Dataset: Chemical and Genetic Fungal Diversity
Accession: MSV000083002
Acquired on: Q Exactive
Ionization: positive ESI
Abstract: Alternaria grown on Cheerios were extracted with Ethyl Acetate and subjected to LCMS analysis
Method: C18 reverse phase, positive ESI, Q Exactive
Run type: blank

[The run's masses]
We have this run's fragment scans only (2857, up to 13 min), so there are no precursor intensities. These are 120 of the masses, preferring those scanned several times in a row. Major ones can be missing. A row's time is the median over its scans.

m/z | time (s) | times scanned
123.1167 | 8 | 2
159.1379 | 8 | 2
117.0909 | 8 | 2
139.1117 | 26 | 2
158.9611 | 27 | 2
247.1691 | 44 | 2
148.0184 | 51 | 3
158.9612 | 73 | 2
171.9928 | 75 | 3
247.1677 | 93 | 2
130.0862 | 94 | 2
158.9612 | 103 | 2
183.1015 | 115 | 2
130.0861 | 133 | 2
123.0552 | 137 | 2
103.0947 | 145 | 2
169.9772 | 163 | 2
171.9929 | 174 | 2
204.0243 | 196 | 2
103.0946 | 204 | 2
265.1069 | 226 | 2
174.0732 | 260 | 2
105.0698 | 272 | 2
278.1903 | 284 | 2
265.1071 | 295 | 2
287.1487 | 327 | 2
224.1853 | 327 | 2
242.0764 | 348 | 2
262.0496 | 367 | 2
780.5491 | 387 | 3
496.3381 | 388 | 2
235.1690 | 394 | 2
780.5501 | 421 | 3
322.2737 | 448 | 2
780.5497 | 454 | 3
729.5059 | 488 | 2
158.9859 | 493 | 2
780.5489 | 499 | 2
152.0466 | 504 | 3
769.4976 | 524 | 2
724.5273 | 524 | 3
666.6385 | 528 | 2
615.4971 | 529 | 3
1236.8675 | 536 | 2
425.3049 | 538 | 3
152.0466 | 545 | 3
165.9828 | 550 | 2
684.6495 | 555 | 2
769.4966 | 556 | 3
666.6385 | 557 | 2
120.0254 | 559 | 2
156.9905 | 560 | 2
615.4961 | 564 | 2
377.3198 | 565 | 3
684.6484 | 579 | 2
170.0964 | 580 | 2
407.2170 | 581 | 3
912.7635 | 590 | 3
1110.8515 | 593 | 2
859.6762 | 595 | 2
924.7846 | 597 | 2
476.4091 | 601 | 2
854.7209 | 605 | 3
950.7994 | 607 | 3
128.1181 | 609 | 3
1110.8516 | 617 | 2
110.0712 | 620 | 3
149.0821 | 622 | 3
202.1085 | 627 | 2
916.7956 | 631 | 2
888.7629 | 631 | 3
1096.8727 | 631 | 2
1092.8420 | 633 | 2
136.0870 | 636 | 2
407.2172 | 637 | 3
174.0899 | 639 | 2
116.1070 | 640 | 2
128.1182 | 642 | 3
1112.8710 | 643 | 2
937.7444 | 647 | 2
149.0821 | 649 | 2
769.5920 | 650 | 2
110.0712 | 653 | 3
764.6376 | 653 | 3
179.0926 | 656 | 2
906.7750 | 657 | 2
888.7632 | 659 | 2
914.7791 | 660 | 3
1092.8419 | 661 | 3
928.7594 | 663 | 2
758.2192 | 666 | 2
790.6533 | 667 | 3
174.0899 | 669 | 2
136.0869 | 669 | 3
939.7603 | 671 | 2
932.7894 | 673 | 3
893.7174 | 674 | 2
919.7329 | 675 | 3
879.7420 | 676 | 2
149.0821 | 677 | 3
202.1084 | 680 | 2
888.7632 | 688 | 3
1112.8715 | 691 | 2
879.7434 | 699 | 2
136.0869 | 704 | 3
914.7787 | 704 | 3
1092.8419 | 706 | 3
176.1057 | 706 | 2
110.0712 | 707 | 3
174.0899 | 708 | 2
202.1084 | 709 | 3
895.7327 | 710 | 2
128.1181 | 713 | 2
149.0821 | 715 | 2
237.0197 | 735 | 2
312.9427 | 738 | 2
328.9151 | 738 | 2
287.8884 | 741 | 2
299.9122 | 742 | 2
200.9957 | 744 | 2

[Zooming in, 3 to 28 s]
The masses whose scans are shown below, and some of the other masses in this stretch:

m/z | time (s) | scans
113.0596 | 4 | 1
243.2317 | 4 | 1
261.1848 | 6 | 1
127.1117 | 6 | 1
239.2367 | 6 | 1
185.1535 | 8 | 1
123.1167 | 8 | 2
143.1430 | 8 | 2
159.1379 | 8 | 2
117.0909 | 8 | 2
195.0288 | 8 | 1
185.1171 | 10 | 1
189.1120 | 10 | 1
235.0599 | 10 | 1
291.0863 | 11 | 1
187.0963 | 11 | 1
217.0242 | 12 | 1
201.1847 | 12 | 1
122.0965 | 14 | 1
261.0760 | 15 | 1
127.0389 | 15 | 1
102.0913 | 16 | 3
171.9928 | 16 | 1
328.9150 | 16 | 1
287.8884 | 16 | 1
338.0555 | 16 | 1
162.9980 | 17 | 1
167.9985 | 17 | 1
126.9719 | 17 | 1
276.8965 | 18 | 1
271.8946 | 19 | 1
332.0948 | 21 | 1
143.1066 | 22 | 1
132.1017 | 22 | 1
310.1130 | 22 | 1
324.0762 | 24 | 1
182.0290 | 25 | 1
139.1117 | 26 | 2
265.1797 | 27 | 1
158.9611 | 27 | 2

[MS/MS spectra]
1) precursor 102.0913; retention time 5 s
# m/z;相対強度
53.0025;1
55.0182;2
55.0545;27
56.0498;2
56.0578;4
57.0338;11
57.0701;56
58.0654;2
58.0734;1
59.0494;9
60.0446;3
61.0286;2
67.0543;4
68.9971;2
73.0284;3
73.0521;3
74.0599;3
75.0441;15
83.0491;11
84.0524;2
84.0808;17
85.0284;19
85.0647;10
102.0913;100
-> The ion is C5H12NO+.
Fragment ions:
102.0913 = C5H12NO+ (precursor)
85.0647 = C5H9O+ (loss of NH3)
84.0808 = C5H10N+ (loss of H2O)
74.0599 = C3H8NO+ (loss of C2H4)
67.0543 = C5H7+ (loss of H2O + NH3)
60.0446 = C2H6NO+ (loss of C3H6)
59.0494 = C3H7O+ (loss of C2H5N)
57.0701 = C4H9+ (loss of CH3NO)
57.0338 = C3H5O+ (loss of C2H7N)
55.0545 = C4H7+ (loss of CH5NO)
55.0182 = C3H3O+

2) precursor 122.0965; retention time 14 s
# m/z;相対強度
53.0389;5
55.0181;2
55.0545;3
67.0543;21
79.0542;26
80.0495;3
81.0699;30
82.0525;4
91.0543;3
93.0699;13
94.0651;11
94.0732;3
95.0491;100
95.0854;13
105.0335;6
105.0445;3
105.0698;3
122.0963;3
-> The ion is C8H12N+.
Fragment ions:
122.0963 = C8H12N+ (precursor)
95.0854 = C7H11+ (loss of HCN)
94.0651 = C6H8N+ (loss of C2H4)
93.0699 = C7H9+ (loss of CH3N)
81.0699 = C6H9+ (loss of C2H3N)
79.0542 = C6H7+ (loss of C2H5N)
67.0543 = C5H7+ (loss of C3H5N)
53.0389 = C4H5+ (loss of C4H7N)

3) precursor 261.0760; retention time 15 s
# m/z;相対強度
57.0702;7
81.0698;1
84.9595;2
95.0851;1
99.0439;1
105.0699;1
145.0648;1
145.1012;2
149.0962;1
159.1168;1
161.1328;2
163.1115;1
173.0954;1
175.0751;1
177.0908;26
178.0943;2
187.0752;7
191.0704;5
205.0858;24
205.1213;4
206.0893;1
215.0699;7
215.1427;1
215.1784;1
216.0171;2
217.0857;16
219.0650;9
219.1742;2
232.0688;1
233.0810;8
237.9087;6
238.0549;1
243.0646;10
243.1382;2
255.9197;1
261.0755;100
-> Likely formula C14H12O5 ([M+H]+, ion C14H13O5+).
Fragment ions:
261.0755 = C14H13O5+ (precursor)
243.0646 = C14H11O4+ (loss of H2O)
233.0810 = C13H13O4+ (loss of CO)
219.0650 = C12H11O4+ (loss of C2H2O)
217.0857 = C13H13O3+ (loss of CO2)
215.0699 = C13H11O3+ (loss of CH2O2)
205.0858 = C12H13O3+ (loss of C2O2)
191.0704 = C11H11O3+ (loss of C3H2O2)
187.0752 = C12H11O2+ (loss of C2H2O3)
177.0908 = C11H13O2+ (loss of C3O3)
175.0751 = C11H11O2+ (loss of C3H2O3)
173.0954 = C12H13O+ (loss of C2O4)
145.1012 = C11H13+
145.0648 = C10H9O+
105.0699 = C8H9+
99.0439 = C5H7O2+
81.0698 = C6H9+
Structure candidates for C14H12O5 [M+H]+, most likely first:
COc1cc(O)c2c(=O)oc3c(c2c1)C(=O)CC3C (0.05)
1-deoxyrubralactone, COc1cc(O)c2c(=O)oc3c(c2c1)C(C)CC3=O (0.05)
6-hydroxy-2,3,8-trimethyl-4-oxochromene-5,7-dicarbaldehyde, Cc1oc2c(C)c(C=O)c(O)c(C=O)c2c(=O)c1C (0.04)
other (0.86)

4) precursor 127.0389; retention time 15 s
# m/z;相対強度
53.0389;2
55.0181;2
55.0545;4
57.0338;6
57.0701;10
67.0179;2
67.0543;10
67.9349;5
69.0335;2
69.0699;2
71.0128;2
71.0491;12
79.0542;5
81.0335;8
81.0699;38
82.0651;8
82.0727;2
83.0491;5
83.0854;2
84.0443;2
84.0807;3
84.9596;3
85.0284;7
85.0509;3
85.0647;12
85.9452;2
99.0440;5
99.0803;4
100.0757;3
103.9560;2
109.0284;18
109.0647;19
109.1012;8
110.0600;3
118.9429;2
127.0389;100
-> The ion is C6H7O3+.

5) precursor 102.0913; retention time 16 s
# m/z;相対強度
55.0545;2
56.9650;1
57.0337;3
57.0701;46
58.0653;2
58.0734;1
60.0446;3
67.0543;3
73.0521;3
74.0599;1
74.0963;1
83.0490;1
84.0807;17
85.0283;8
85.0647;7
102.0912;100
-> The ion is C5H12NO+.
Fragment ions:
102.0912 = C5H12NO+ (precursor)
85.0647 = C5H9O+ (loss of NH3)
84.0807 = C5H10N+ (loss of H2O)
67.0543 = C5H7+ (loss of H2O + NH3)
60.0446 = C2H6NO+ (loss of C3H6)
57.0701 = C4H9+ (loss of CH3NO)
57.0337 = C3H5O+ (loss of C2H7N)
55.0545 = C4H7+ (loss of CH5NO)

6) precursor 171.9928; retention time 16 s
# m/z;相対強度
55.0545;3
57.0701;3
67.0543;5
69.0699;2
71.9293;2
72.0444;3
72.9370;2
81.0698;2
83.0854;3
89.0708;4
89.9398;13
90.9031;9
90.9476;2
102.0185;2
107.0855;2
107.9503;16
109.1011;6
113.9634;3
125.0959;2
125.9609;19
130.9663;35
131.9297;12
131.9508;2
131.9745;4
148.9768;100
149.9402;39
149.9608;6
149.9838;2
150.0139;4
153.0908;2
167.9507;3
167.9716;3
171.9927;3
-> Likely inorganic or metal-containing ion.

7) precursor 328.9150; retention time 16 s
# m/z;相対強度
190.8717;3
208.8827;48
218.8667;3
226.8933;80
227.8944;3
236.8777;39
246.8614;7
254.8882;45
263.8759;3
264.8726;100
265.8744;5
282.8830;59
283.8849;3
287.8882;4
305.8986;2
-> Likely inorganic or metal-containing ion.

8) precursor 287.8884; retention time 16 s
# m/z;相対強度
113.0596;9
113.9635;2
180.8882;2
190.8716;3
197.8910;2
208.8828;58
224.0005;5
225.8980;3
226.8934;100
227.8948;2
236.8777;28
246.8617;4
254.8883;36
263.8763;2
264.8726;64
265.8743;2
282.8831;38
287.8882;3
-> Likely inorganic or metal-containing ion.

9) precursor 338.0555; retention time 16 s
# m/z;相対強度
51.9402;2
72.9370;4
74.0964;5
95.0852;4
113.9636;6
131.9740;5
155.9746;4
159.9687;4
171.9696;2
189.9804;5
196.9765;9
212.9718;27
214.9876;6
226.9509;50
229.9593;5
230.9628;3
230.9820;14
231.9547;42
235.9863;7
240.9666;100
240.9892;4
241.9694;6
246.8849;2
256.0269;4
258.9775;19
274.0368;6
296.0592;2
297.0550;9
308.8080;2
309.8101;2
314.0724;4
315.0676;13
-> Likely inorganic or metal-containing ion.

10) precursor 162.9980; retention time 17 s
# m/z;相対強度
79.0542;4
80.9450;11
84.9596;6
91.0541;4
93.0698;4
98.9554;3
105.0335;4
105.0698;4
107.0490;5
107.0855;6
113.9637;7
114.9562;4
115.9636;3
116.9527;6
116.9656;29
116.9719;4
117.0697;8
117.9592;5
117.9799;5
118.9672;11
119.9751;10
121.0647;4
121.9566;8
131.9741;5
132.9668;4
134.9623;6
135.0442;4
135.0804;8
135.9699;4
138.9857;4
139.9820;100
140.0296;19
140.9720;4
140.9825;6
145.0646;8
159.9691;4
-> Likely inorganic or metal-containing ion. A better scan would help confirm this.

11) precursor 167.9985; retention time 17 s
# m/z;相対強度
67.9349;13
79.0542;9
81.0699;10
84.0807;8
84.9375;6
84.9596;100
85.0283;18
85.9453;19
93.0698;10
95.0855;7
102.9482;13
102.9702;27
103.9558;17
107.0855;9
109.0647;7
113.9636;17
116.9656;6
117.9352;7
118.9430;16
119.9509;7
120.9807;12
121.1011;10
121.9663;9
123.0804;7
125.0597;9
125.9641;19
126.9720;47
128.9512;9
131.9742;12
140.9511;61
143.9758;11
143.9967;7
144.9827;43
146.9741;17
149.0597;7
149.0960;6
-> Likely inorganic or metal-containing ion.

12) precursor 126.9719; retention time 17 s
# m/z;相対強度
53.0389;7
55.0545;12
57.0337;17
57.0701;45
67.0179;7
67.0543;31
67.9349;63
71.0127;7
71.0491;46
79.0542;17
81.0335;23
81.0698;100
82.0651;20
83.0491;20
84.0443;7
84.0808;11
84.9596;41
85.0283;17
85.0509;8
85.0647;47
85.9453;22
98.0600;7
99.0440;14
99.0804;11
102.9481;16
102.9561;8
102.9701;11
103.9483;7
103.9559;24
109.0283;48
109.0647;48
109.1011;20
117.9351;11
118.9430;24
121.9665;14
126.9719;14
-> Probably not a sample metabolite as such: chromium adduct ion, CrC2H5NO2+.

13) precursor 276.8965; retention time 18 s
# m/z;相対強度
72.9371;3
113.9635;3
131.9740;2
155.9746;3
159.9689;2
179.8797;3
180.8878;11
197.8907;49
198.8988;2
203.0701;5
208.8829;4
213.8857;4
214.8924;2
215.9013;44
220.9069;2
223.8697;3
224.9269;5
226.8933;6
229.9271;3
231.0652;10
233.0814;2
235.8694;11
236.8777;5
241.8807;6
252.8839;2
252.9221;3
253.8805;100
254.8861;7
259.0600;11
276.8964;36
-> Likely inorganic or metal-containing ion.

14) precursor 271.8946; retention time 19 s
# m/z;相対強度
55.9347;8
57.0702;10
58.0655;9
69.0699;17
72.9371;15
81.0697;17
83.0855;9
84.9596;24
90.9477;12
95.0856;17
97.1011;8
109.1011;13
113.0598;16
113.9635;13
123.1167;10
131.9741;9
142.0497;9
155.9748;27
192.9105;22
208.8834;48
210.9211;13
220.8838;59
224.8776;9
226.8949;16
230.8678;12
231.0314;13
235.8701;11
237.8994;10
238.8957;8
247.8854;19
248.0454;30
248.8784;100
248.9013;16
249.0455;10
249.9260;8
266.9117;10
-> Ion formula probably C7HCl2NNaO3S+. Some main peaks are unassigned, so the spectrum may be mixed.

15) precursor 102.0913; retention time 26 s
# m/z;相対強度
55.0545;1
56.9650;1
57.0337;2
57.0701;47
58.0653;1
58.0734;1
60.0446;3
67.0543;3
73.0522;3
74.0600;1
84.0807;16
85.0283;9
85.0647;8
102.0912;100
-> The ion is C5H12NO+.
Fragment ions:
102.0912 = C5H12NO+ (precursor)
85.0647 = C5H9O+ (loss of NH3)
84.0807 = C5H10N+ (loss of H2O)
67.0543 = C5H7+ (loss of H2O + NH3)
60.0446 = C2H6NO+ (loss of C3H6)
57.0701 = C4H9+ (loss of CH3NO)
57.0337 = C3H5O+ (loss of C2H7N)

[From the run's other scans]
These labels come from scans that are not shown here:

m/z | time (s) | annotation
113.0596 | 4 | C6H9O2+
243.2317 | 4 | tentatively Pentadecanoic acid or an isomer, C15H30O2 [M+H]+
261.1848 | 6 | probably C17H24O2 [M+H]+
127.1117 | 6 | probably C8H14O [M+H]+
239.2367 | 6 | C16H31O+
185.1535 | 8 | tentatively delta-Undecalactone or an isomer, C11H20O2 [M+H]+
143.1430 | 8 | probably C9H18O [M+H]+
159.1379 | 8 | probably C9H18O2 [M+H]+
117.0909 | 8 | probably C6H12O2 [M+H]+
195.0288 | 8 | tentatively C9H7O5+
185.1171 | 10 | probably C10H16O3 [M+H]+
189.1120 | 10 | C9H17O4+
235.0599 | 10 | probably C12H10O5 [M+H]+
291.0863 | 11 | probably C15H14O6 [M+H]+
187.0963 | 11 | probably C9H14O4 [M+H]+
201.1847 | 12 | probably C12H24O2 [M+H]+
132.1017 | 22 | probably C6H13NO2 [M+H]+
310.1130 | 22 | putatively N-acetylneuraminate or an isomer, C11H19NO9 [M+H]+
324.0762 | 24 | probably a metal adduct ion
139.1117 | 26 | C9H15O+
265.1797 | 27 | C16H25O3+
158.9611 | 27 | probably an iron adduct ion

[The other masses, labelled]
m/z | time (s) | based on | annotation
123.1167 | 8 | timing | probably [M+H-2H2O]+ of the molecule that gives 159.1379 (C9H18O2)
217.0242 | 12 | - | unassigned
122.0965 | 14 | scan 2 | C8H12N+
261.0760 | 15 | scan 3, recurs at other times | probably C14H12O5 [M+H]+ (perhaps background, or a peak's tail)
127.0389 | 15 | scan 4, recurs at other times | probably C6H7O3+ (perhaps background, or a peak's tail)
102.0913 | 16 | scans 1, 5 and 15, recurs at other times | C5H12NO+ (perhaps background, or a peak's tail)
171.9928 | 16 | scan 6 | probably an inorganic or metal-containing ion
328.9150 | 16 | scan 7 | probably an inorganic or metal-containing ion
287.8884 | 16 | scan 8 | probably an inorganic or metal-containing ion
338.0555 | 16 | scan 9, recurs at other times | probably an inorganic or metal-containing ion (perhaps background, or a peak's tail)
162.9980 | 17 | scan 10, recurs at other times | probably an inorganic or metal-containing ion (perhaps background, or a peak's tail)
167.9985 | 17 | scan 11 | probably an inorganic or metal-containing ion
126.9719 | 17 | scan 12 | probably a chromium adduct ion
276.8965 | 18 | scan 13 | probably an inorganic or metal-containing ion
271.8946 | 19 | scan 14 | tentatively C7HCl2NNaO3S+ (the spectrum may be mixed)
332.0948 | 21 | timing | probably [M+Na]+ of the molecule that gives 310.1130 (putatively N-acetylneuraminate or an isomer)
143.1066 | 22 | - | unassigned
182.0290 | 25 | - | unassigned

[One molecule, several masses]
- At 8 s, 2 masses probably come from one molecule, C9H18O2: 159.1379 [M+H]+ and 123.1167 [M+H-2H2O]+.
- At 22 s, 2 masses probably come from one molecule, putatively N-acetylneuraminate or an isomer (C11H19NO9): 310.1130 [M+H]+ and 332.0948 [M+Na]+.